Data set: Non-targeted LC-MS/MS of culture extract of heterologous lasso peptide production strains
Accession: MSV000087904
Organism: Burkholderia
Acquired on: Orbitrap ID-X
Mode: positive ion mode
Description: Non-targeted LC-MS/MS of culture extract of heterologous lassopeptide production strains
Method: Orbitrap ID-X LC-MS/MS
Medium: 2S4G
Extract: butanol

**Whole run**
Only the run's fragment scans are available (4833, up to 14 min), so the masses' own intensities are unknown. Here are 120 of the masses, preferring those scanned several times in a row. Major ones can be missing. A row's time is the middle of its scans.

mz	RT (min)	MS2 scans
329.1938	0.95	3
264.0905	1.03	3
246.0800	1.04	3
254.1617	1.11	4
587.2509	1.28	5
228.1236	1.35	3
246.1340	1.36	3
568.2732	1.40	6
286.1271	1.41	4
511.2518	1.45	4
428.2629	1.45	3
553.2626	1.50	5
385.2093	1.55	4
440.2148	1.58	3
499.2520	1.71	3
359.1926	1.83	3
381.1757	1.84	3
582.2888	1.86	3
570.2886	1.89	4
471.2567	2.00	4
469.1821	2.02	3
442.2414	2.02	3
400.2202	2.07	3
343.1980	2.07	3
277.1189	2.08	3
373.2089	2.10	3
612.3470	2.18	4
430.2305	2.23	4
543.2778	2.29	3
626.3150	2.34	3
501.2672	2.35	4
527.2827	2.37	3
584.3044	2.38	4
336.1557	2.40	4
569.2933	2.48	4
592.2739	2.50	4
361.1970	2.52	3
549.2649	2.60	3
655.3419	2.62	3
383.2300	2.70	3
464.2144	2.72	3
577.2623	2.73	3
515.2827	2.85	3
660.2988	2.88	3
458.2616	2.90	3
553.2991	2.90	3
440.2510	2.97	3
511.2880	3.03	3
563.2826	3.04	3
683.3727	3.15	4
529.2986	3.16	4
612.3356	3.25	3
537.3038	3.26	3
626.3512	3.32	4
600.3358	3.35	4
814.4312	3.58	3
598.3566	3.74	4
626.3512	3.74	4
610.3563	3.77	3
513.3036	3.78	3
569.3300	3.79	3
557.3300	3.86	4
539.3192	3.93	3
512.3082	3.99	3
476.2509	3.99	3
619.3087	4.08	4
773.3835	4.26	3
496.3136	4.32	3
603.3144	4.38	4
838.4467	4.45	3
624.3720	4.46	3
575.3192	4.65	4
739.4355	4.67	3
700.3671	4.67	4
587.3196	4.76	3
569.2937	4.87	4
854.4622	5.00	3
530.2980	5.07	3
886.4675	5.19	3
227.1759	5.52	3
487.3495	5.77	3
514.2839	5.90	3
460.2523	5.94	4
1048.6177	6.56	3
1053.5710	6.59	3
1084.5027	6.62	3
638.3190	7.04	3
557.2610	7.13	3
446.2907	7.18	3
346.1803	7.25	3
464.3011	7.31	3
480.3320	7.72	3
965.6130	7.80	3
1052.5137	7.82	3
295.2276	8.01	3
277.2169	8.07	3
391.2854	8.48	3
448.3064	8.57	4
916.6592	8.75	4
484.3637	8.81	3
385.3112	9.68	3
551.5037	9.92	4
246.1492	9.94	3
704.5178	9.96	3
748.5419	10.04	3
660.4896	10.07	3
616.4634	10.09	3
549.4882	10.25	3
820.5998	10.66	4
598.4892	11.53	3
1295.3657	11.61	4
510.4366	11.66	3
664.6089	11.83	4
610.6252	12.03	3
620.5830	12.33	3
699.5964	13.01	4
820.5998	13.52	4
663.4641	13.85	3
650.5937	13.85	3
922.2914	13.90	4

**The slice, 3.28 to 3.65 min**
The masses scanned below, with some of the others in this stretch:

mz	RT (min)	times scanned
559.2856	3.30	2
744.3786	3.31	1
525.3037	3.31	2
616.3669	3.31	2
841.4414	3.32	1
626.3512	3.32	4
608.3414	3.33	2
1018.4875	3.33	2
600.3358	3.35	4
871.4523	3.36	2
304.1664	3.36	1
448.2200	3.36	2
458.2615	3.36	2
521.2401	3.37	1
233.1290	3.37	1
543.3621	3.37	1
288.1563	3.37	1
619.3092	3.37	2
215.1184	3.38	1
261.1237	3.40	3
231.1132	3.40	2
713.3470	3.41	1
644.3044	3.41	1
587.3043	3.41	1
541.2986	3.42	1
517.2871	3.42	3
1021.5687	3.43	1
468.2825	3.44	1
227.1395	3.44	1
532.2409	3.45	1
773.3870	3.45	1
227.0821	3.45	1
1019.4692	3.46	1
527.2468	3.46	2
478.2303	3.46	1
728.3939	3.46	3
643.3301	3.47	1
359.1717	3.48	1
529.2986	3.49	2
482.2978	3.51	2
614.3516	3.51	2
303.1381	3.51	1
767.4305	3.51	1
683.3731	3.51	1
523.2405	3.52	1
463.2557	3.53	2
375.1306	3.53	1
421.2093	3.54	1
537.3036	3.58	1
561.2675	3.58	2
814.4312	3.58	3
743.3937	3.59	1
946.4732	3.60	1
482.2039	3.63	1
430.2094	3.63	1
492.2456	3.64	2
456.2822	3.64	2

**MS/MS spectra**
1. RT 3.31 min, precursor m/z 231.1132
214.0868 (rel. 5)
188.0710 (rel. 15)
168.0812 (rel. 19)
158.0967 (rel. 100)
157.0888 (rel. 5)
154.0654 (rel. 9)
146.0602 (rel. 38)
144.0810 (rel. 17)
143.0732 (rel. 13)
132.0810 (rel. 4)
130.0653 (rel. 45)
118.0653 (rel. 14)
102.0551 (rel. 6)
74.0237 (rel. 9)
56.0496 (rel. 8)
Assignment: Neutral formula C13H14N2O2 ([M+H]+); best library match Tetrahydroharman-3-carboxylic acid, SMILES CC1NC(C(=O)O)Cc2c1[nH]c1ccccc21. Class: Alkaloids and derivatives > Harmala alkaloids.
Peak formulas, by exact mass:
  56.0496: C3H6N+ loss of C10H9NO2
  74.0237: C2H4NO2+ loss of C11H11N
  102.0551: C4H8NO2+ loss of C9H7N
  118.0653: C8H8N+ loss of C5H7NO2
  130.0653: C9H8N+ indolylmethyl (quinolinium)
  132.0810: C9H10N+ loss of C4H5NO2
  143.0732: C10H9N+•
  144.0810: C10H10N+ loss of C3H5NO2
  146.0602: C9H8NO+ loss of C4H7NO
  154.0654: C11H8N+ loss of C2H7NO2
  158.0967: C11H12N+ loss of C2H3NO2
  168.0812: C12H10N+ loss of CH5NO2
  188.0710: C11H10NO2+ loss of C2H5N
  214.0868: C13H12NO2+ loss of NH3

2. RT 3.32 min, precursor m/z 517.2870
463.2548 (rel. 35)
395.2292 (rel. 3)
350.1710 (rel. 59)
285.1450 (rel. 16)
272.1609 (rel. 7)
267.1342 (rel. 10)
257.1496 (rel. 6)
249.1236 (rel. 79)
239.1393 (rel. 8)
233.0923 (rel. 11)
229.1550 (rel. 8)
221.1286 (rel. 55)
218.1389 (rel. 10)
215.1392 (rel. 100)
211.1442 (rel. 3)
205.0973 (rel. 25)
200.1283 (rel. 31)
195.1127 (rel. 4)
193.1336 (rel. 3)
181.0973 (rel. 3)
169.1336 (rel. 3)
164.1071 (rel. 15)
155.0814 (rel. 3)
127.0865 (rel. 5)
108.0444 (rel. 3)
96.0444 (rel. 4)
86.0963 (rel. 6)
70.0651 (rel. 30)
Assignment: Neutral losses: 3 H2O to 463.2548. Small ions: 164.1071 C10H14NO+, 127.0865 C6H11N2O+, 86.0963 C5H12N+, 70.0651 C4H8N+.

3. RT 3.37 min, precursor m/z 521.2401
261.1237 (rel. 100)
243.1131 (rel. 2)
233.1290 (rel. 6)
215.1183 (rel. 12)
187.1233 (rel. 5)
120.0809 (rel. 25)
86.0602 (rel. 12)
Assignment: Composition C28H33N4O6+; not identified further. Likely class: Carboxylic acids and derivatives.
Peak formulas, by exact mass:
  86.0602: C4H8NO+
  120.0809: C8H10N+
  187.1233: C12H15N2+
  215.1183: C13H15N2O+
  233.1290: C13H17N2O2+
  261.1237: C14H17N2O3+

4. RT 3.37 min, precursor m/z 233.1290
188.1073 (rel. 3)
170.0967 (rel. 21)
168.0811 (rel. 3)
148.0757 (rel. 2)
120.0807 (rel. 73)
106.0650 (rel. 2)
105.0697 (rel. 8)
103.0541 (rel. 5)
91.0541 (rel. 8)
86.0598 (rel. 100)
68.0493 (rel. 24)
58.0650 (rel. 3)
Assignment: Composition C13H17N2O2+; not identified further. Likely class: Carboxylic acids and derivatives.
Peak formulas, by exact mass:
  68.0493: C4H6N+ loss of C9H11NO2
  86.0598: C4H8NO+ loss of C9H9NO
  91.0541: C7H7+ loss of C6H10N2O2
  103.0541: C8H7+ loss of C5H10N2O2
  105.0697: C8H9+ loss of C5H8N2O2
  120.0807: C8H10N+ loss of C5H7NO2
  170.0967: C12H12N+ loss of CH5NO2

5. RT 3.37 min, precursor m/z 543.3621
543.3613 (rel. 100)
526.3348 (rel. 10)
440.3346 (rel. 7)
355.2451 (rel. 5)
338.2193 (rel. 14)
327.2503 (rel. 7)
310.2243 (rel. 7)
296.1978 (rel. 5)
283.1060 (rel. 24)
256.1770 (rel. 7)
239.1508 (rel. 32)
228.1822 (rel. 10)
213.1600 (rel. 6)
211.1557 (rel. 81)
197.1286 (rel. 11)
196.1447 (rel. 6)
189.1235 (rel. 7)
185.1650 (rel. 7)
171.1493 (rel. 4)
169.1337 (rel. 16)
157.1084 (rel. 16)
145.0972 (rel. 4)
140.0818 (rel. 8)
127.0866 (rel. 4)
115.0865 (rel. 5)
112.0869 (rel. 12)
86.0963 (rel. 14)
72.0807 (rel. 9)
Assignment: Ion C24H47N8O6+, likely [M+H]+ of C24H46N8O6; structure open.
Peak formulas, by exact mass:
  72.0807: C4H10N+
  86.0963: C5H12N+
  112.0869: C5H10N3+
  115.0865: C5H11N2O+
  127.0866: C6H11N2O+
  140.0818: C6H10N3O+
  145.0972: C6H13N2O2+
  157.1084: C6H13N4O+
  169.1337: C9H17N2O+
  171.1493: C9H19N2O+
  185.1650: C10H21N2O+
  189.1235: C8H17N2O3+
  196.1447: C10H18N3O+
  197.1286: C10H17N2O2+
  211.1557: C10H19N4O+
  228.1822: C10H22N5O+
  239.1508: C11H19N4O2+
  256.1770: C11H22N5O2+
  283.1060: C12H11N8O+
  296.1978: C15H26N3O3+
  310.2243: C15H28N5O2+
  327.2503: C15H31N6O2+
  338.2193: C16H28N5O3+
  355.2451: C16H31N6O3+ loss of C8H16N2O3
  440.3346: C21H42N7O3+ loss of C3H5NO3
  526.3348: C24H44N7O6+ loss of NH3
  543.3613: C24H47N8O6+ (precursor)

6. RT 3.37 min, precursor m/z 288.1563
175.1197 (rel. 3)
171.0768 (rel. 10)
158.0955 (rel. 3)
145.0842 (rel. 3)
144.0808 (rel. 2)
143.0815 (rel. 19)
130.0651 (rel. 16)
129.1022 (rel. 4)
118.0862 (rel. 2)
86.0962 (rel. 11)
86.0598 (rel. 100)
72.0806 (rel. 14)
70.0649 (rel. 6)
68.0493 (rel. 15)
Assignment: Ion C12H22N3O5+, likely [M+H]+ of C12H21N3O5; structure open.
Possible structures for C12H21N3O5 [M+H]+ (probability):
  CC(C)C(NC(=O)CNC(=O)C1CC(O)CN1)C(=O)O (in silico) (0.20)
  none of these (0.80)
Peak formulas, by exact mass:
  68.0493: C4H6N+
  70.0649: C4H8N+
  72.0806: C4H10N+
  86.0598: C4H8NO+
  86.0962: C5H12N+
  129.1022: C6H13N2O+ loss of C6H9NO4
  130.0651: C9H8N+
  143.0815: C6H11N2O2+ loss of C6H11NO3
  171.0768: C7H11N2O3+ loss of C5H11NO2

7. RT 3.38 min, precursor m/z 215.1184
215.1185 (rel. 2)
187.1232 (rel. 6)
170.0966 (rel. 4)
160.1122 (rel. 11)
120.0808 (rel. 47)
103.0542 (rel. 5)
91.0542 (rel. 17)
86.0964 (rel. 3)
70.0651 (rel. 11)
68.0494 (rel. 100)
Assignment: Ion formula probably C13H15N2O+.
Peak formulas, by exact mass:
  68.0494: C4H6N+ loss of C9H9NO
  70.0651: C4H8N+ loss of C9H7NO
  91.0542: C7H7+ loss of C6H8N2O
  103.0542: C8H7+ loss of C5H8N2O
  120.0808: C8H10N+ loss of C5H5NO
  160.1122: C11H14N+ loss of C2HNO
  170.0966: C12H12N+ loss of CH3NO
  187.1232: C12H15N2+ loss of CO
  215.1185: C13H15N2O+ (precursor)

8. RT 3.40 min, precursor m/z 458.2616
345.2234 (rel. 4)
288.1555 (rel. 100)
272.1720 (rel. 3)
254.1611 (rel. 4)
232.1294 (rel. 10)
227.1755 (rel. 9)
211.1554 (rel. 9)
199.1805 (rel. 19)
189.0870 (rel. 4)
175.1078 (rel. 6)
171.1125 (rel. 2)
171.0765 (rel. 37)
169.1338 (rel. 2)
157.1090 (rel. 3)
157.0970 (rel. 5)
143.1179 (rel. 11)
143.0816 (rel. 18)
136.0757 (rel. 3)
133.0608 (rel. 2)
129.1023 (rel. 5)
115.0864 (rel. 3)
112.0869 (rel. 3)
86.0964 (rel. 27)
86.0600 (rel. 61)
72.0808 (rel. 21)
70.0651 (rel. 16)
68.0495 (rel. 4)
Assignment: Ion C20H36N5O7+, likely [M+H]+ of C20H35N5O7; structure open. Likely class: Carboxylic acids and derivatives.
Peak formulas, by exact mass:
  68.0495: C4H6N+
  70.0651: C4H8N+
  72.0808: C4H10N+
  86.0600: C4H8NO+
  86.0964: C5H12N+
  129.1023: C6H13N2O+
  143.0816: C6H11N2O2+
  143.1179: C7H15N2O+
  157.0970: C7H13N2O2+
  171.0765: C7H11N2O3+
  175.1078: C7H15N2O3+
  189.0870: C7H13N2O4+
  199.1805: C11H23N2O+
  211.1554: C10H19N4O+
  227.1755: C12H23N2O2+
  232.1294: C9H18N3O4+
  288.1555: C12H22N3O5+ loss of C8H14N2O2

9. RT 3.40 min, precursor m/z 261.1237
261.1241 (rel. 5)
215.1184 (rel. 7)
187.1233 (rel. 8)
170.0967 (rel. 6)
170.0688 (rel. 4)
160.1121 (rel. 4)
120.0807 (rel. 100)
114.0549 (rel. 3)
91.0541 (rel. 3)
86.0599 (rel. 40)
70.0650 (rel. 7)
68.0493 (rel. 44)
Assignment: Composition C14H17N2O3+; not identified further. Likely class: Carboxylic acids and derivatives.
Peak formulas, by exact mass:
  68.0493: C4H6N+ loss of C10H11NO3
  70.0650: C4H8N+ loss of C10H9NO3
  86.0599: C4H8NO+ loss of C10H9NO2
  120.0807: C8H10N+ loss of C6H7NO3
  160.1121: C11H14N+ loss of C3H3NO3
  170.0967: C12H12N+ loss of C2H5NO3
  187.1233: C12H15N2+ loss of C2H2O3
  215.1184: C13H15N2O+ loss of CH2O2
  261.1241: C14H17N2O3+ (precursor)

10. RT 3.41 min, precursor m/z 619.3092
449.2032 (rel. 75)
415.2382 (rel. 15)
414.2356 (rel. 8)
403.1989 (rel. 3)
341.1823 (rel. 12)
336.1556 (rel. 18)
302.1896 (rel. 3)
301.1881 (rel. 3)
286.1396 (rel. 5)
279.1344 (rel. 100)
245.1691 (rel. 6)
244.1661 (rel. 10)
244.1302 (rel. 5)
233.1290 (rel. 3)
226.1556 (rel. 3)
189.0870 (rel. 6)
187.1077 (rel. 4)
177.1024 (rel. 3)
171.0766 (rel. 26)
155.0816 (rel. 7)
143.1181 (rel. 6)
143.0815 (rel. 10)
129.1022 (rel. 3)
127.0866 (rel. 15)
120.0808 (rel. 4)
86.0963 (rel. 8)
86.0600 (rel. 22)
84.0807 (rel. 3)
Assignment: Ion C29H43N6O9+, likely [M+H]+ of C29H42N6O9; structure open. Likely class: Carboxylic acids and derivatives.
Peak formulas, by exact mass:
  86.0600: C4H8NO+
  86.0963: C5H12N+
  120.0808: C8H10N+
  127.0866: C6H11N2O+
  143.0815: C6H11N2O2+
  143.1181: C7H15N2O+
  155.0816: C7H11N2O2+
  171.0766: C7H11N2O3+
  187.1077: C8H15N2O3+
  189.0870: C7H13N2O4+
  244.1661: C11H22N3O3+
  286.1396: C12H20N3O5+
  336.1556: C16H22N3O5+
  341.1823: C15H25N4O5+
  414.2356: C18H32N5O6+
  415.2382: C27H31N2O2+
  449.2032: C21H29N4O7+ loss of C8H14N2O2

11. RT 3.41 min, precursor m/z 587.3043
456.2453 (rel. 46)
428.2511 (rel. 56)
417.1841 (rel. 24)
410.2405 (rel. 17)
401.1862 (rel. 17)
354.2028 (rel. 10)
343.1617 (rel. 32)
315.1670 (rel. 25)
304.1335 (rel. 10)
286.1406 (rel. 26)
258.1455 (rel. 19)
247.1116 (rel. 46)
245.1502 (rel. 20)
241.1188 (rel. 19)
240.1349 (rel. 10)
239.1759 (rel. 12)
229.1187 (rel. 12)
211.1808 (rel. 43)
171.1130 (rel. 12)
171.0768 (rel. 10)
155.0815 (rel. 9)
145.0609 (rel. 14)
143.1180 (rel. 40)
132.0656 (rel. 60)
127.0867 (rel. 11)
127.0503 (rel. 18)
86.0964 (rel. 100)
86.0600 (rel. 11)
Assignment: Ion C25H43N6O10+, likely [M+H]+ of C25H42N6O10; structure open.
Peak formulas, by exact mass:
  86.0600: C4H8NO+
  86.0964: C5H12N+
  127.0503: C5H7N2O2+
  127.0867: C6H11N2O+
  132.0656: C5H10NO3+
  143.1180: C7H15N2O+
  145.0609: C5H9N2O3+
  155.0815: C7H11N2O2+
  171.0768: C7H11N2O3+
  171.1130: C8H15N2O2+
  211.1808: C12H23N2O+
  229.1187: C10H17N2O4+
  239.1759: C13H23N2O2+
  240.1349: C11H18N3O3+
  247.1116: C18H15O+
  258.1455: C11H20N3O4+
  286.1406: C12H20N3O5+
  304.1335: C20H18NO2+
  315.1670: C13H23N4O5+
  343.1617: C14H23N4O6+
  354.2028: C17H28N3O5+
  410.2405: C19H32N5O5+ loss of C6H11NO5
  417.1841: C16H27N5O8+•
  428.2511: C19H34N5O6+ loss of C6H9NO4
  456.2453: C20H34N5O7+ loss of C5H9NO3

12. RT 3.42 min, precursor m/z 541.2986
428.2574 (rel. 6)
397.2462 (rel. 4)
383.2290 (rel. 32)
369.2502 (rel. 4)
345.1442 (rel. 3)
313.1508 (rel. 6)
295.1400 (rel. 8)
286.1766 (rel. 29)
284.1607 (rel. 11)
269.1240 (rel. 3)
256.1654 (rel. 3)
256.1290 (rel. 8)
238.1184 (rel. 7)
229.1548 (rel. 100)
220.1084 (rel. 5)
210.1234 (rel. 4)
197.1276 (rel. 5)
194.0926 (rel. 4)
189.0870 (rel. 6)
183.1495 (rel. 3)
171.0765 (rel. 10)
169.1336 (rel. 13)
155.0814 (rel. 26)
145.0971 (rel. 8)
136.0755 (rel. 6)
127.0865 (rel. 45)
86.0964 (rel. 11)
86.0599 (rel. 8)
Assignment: Ion C24H41N6O8+, likely [M+H]+ of C24H40N6O8; structure open.
Peak formulas, by exact mass:
  86.0599: C4H8NO+
  86.0964: C5H12N+
  127.0865: C6H11N2O+
  136.0755: C8H10NO+
  145.0971: C6H13N2O2+
  155.0814: C7H11N2O2+
  169.1336: C9H17N2O+
  171.0765: C7H11N2O3+
  189.0870: C7H13N2O4+
  194.0926: C9H12N3O2+
  220.1084: C11H14N3O2+
  229.1548: C11H21N2O3+
  238.1184: C11H16N3O3+
  256.1290: C11H18N3O4+
  284.1607: C13H22N3O4+
  286.1766: C13H24N3O4+
  313.1508: C13H21N4O5+
  369.2502: C18H33N4O4+ loss of C6H8N2O4
  383.2290: C18H31N4O5+ loss of C6H10N2O3

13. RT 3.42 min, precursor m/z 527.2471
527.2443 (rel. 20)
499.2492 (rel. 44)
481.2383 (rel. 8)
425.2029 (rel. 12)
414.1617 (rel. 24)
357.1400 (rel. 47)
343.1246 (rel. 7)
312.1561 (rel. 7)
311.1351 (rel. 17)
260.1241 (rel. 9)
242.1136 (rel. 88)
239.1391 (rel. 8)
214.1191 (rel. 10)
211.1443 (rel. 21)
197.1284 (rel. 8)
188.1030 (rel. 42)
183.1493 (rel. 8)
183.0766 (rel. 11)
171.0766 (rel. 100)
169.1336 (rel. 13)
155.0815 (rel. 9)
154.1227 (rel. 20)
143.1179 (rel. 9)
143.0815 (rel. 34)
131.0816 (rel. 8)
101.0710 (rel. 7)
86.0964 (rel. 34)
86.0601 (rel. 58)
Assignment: Ion C22H35N6O9+, likely [M+H]+ of C22H34N6O9; structure open.
Peak formulas, by exact mass:
  86.0601: C4H8NO+
  86.0964: C5H12N+
  101.0710: C4H9N2O+
  131.0816: C5H11N2O2+
  143.0815: C6H11N2O2+
  143.1179: C7H15N2O+
  154.1227: C9H16NO+
  155.0815: C7H11N2O2+
  169.1336: C9H17N2O+
  171.0766: C7H11N2O3+
  183.0766: C8H11N2O3+
  183.1493: C10H19N2O+
  188.1030: C7H14N3O3+
  197.1284: C10H17N2O2+
  211.1443: C11H19N2O2+
  214.1191: C9H16N3O3+
  239.1391: C12H19N2O3+
  242.1136: C10H16N3O4+
  260.1241: C10H18N3O5+
  312.1561: C14H22N3O5+
  343.1246: C13H19N4O7+ loss of C9H16N2O2
  357.1400: C14H21N4O7+ loss of C8H14N2O2
  414.1617: C16H24N5O8+ loss of C6H11NO
  425.2029: C19H29N4O7+ loss of C3H6N2O2
  527.2443: C22H35N6O9+ (precursor)

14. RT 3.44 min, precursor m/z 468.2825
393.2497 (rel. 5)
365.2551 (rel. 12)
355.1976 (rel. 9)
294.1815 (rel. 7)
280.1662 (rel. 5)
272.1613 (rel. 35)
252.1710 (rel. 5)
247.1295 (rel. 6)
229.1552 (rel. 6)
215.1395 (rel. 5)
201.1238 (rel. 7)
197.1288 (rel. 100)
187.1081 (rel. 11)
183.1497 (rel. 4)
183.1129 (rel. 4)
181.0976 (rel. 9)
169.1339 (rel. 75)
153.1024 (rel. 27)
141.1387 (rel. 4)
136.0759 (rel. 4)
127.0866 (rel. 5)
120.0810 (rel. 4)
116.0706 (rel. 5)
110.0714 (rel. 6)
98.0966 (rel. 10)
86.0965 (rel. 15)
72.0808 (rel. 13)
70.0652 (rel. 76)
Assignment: Ion C22H38N5O6+, likely [M+H]+ of C22H37N5O6; structure open.
Peak formulas, by exact mass:
  70.0652: C4H8N+
  72.0808: C4H10N+
  86.0965: C5H12N+
  98.0966: C6H12N+
  110.0714: C5H8N3+
  116.0706: C5H10NO2+
  120.0810: C8H10N+
  127.0866: C6H11N2O+
  136.0759: C8H10NO+
  141.1387: C8H17N2+
  153.1024: C8H13N2O+
  169.1339: C9H17N2O+
  181.0976: C9H13N2O2+
  183.1129: C9H15N2O2+
  187.1081: C8H15N2O3+
  197.1288: C10H17N2O2+
  201.1238: C9H17N2O3+
  215.1395: C10H19N2O3+
  229.1552: C11H21N2O3+
  247.1295: C10H19N2O5+
  252.1710: C13H22N3O2+
  272.1613: C12H22N3O4+ loss of C10H16N2O2
  280.1662: C14H22N3O3+ loss of C8H16N2O3
  294.1815: C15H24N3O3+ loss of C7H14N2O3
  355.1976: C16H27N4O5+ loss of C6H11NO
  365.2551: C19H33N4O3+ loss of C3H5NO3
  393.2497: C20H33N4O4+ loss of C2H5NO2

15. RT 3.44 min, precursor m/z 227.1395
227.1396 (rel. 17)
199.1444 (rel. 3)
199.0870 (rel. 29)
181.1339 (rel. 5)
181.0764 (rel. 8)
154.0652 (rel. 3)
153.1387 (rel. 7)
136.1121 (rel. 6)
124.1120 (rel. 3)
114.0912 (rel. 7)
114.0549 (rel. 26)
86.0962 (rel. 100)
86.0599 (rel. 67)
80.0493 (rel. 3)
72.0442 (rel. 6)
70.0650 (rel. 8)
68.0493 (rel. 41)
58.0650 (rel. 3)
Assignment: Level 3: C11H18N2O3 | [M+H]+ | cyclo(L-Leu-L-4-Hyp) or isomer | CC(C)CC1NC(=O)C2CC(O)CN2C1=O.
Peak formulas, by exact mass:
  58.0650: C3H8N+ loss of C8H11NO3
  68.0493: C4H6N+ loss of C7H13NO3
  70.0650: C4H8N+ loss of C7H11NO3
  72.0442: C3H6NO+ loss of C8H13NO2
  80.0493: C5H6N+ loss of C6H13NO3
  86.0599: C4H8NO+ loss of C7H11NO2
  86.0962: C5H12N+ loss of C6H7NO3
  114.0549: C5H8NO2+ loss of C6H11NO
  114.0912: C6H12NO+ loss of C5H7NO2
  124.1120: C8H14N+ loss of C3H5NO3
  136.1121: C9H14N+ loss of C2H5NO3
  153.1387: C9H17N2+ loss of C2H2O3
  181.1339: C10H17N2O+ loss of CH2O2
  199.1444: C10H19N2O2+ loss of CO
  227.1396: C11H19N2O3+ (precursor)

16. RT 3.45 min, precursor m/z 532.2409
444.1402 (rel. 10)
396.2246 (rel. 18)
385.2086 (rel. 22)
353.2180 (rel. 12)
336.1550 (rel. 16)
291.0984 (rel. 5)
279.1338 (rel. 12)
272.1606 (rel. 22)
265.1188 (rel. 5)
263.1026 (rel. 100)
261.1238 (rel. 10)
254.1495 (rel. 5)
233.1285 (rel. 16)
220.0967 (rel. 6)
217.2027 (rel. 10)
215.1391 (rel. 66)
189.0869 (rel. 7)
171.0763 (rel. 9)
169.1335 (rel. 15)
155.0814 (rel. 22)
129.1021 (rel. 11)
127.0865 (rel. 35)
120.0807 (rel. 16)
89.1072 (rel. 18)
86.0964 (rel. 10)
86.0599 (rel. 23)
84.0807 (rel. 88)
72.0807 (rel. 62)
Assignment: Small ions: 171.0763 C7H11N2O3+, 169.1335 C9H17N2O+, 155.0814 C7H11N2O2+, 129.1021 C6H13N2O+, 127.0865 C6H11N2O+, 120.0807 C8H10N+, 89.1072 C4H13N2+, 86.0964 C5H12N+, 86.0599 C4H8NO+, 84.0807 C5H10N+, 72.0807 C4H10N+. Formula candidates: C25H34N5O8+ 0.12.

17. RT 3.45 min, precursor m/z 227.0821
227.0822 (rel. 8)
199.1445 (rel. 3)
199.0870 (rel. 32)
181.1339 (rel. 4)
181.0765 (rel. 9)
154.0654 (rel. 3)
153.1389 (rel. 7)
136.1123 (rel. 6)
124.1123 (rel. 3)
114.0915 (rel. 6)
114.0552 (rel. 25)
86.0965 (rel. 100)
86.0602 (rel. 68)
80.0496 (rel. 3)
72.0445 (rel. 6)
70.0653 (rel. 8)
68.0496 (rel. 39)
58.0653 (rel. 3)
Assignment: Ion formula probably C13H11N2O2+. This spectrum alone may not be enough to confirm it.

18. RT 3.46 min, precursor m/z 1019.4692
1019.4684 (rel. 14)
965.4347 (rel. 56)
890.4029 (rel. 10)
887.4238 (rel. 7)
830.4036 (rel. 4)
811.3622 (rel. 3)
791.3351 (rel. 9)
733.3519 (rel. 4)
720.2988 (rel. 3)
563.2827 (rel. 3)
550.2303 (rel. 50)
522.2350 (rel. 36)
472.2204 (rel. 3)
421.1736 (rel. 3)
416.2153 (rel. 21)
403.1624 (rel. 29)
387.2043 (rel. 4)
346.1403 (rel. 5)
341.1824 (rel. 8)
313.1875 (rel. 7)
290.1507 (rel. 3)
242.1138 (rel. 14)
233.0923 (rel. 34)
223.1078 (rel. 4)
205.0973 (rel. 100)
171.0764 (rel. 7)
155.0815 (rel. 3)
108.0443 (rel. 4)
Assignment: Neutral losses: 3 H2O to 965.4347. Small ions: 171.0764 C7H11N2O3+.

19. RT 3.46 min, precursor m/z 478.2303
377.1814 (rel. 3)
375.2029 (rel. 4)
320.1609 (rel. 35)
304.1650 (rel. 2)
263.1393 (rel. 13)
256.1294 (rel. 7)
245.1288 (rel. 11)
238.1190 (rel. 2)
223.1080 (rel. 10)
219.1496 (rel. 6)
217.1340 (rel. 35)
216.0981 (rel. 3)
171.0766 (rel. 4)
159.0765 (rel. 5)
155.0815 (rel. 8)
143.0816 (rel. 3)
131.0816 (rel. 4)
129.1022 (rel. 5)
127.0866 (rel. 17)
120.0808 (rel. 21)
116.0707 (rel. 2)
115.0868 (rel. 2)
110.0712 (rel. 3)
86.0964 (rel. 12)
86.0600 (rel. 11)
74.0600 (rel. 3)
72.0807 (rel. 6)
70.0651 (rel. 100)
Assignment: Ion C22H32N5O7+, likely [M+H]+ of C22H31N5O7; structure open. Likely class: Polypeptides.
Possible structures for C22H31N5O7 [M+H]+ (probability):
  CC(O)C(N)C(=O)NCC(=O)N1CCCC1C(=O)NC(Cc1ccccc1)C(=O)NCC(=O)O (in silico) (0.15)
  none of these (0.85)
Peak formulas, by exact mass:
  70.0651: C4H8N+
  72.0807: C4H10N+
  86.0600: C4H8NO+
  86.0964: C5H12N+
  120.0808: C8H10N+
  127.0866: C6H11N2O+
  129.1022: C6H13N2O+
  155.0815: C7H11N2O2+
  159.0765: C6H11N2O3+
  217.1340: C13H17N2O+
  219.1496: C13H19N2O+
  223.1080: C11H15N2O3+
  245.1288: C14H17N2O2+
  256.1294: C11H18N3O4+
  263.1393: C14H19N2O3+
  320.1609: C16H22N3O4+ loss of C6H10N2O3
  375.2029: C19H27N4O4+ loss of C3H5NO3

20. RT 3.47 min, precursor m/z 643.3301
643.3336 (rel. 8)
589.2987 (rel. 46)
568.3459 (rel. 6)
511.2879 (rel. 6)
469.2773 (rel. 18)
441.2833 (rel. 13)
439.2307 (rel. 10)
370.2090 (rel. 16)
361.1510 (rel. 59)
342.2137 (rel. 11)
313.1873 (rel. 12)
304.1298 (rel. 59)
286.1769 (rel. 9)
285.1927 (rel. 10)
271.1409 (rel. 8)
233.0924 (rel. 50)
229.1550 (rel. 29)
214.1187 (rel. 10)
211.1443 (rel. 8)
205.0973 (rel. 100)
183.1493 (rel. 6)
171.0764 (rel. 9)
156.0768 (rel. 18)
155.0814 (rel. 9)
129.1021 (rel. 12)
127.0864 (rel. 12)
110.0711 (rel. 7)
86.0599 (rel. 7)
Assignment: Neutral losses: 3 H2O to 589.2987. Small ions: 171.0764 C7H11N2O3+, 156.0768 C6H10N3O2+, 155.0814 C7H11N2O2+, 129.1021 C6H13N2O+, 127.0864 C6H11N2O+, 110.0711 C5H8N3+, 86.0599 C4H8NO+.

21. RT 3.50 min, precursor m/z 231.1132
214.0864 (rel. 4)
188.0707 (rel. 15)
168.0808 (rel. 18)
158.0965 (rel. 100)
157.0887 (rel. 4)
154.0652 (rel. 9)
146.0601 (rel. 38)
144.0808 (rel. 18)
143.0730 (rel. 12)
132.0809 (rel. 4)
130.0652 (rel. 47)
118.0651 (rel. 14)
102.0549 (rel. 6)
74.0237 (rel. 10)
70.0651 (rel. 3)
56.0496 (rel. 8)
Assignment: Level 2: Tetrahydroharman-3-carboxylic acid | C13H14N2O2 | [M+H]+ | c1ccc2c3c([nH]c2c1)C(C)NC(C(=O)O)C3. (Harmala alkaloids).
Peak formulas, by exact mass:
  56.0496: C3H6N+ loss of C10H9NO2
  74.0237: C2H4NO2+ loss of C11H11N
  102.0549: C4H8NO2+ loss of C9H7N
  118.0651: C8H8N+ loss of C5H7NO2
  130.0652: C9H8N+ indolylmethyl (quinolinium)
  132.0809: C9H10N+ loss of C4H5NO2
  143.0730: C10H9N+•
  144.0808: C10H10N+ loss of C3H5NO2
  146.0601: C9H8NO+ loss of C4H7NO
  154.0652: C11H8N+ loss of C2H7NO2
  158.0965: C11H12N+ loss of C2H3NO2
  168.0808: C12H10N+ loss of CH5NO2
  188.0707: C11H10NO2+ loss of C2H5N
  214.0864: C13H12NO2+ loss of NH3

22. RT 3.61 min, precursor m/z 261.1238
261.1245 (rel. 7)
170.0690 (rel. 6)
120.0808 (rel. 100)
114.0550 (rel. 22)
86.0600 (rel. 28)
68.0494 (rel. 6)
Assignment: Level 3: C14H16N2O3 | [M+H]+ | cyclo(Phe-4-Hyp) or isomer | O=C1NC(Cc2ccccc2)C(=O)N2CC(O)CC12 Alternative with the same formula: cyclo(-L-Phe-D-6-Hyp) (O=C1C(Cc2ccccc2)NC(=O)C2(O)CCCN12). (Organic acids and derivatives > Carboxylic acids and derivatives).
Peak formulas, by exact mass:
  114.0550: C5H8NO2+ loss of C9H9NO
  120.0808: C8H10N+ loss of C6H7NO3
  261.1245: C14H17N2O3+ (precursor)

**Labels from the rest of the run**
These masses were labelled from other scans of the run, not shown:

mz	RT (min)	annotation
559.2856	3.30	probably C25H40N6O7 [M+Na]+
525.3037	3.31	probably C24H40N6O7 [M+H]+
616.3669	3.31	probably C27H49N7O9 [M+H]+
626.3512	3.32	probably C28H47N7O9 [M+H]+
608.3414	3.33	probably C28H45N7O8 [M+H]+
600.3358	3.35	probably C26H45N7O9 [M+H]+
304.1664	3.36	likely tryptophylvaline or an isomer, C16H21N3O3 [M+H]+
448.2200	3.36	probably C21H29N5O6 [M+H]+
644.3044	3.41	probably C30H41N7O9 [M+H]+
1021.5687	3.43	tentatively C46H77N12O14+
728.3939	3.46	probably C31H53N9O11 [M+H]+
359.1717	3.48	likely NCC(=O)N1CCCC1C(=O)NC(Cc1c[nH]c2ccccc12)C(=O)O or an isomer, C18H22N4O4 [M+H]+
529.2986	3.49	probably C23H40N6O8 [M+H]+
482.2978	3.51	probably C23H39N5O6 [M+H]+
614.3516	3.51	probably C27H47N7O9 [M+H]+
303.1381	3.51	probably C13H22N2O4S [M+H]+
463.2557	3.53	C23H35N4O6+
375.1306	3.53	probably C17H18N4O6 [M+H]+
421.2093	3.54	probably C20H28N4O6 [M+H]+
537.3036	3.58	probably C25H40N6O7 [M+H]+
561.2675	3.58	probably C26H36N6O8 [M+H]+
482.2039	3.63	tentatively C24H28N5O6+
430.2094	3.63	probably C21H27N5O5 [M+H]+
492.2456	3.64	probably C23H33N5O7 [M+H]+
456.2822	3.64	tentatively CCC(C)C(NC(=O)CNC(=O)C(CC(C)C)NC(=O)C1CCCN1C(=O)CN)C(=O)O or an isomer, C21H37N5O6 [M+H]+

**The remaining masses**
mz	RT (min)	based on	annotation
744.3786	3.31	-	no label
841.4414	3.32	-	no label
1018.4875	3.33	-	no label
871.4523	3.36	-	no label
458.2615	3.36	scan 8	probably C20H35N5O7 [M+H]+
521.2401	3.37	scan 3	C28H33N4O6+
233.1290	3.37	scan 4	C13H17N2O2+
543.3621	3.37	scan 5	probably C24H46N8O6 [M+H]+
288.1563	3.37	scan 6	probably C12H21N3O5 [M+H]+
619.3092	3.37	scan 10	probably C29H42N6O9 [M+H]+
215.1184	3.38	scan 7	tentatively C13H15N2O+
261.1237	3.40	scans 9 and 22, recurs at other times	tentatively cyclo(Phe-4-Hyp) or an isomer, C14H16N2O3 [M+H]+ (perhaps background, or a peak's tail)
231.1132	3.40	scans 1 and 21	putatively Tetrahydroharman-3-carboxylic acid, C13H14N2O2 [M+H]+
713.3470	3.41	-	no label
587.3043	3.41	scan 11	probably C25H42N6O10 [M+H]+
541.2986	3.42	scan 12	probably C24H40N6O8 [M+H]+
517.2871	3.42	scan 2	no label
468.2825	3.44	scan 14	probably C22H37N5O6 [M+H]+
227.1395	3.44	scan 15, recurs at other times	tentatively cyclo(L-Leu-L-4-Hyp) or an isomer, C11H18N2O3 [M+H]+ (perhaps background, or a peak's tail)
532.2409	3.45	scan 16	no label
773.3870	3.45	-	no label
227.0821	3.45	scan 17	tentatively C13H11N2O2+
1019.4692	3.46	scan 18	no label
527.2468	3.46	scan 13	probably C22H34N6O9 [M+H]+
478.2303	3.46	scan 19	probably C22H31N5O7 [M+H]+
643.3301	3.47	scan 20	no label
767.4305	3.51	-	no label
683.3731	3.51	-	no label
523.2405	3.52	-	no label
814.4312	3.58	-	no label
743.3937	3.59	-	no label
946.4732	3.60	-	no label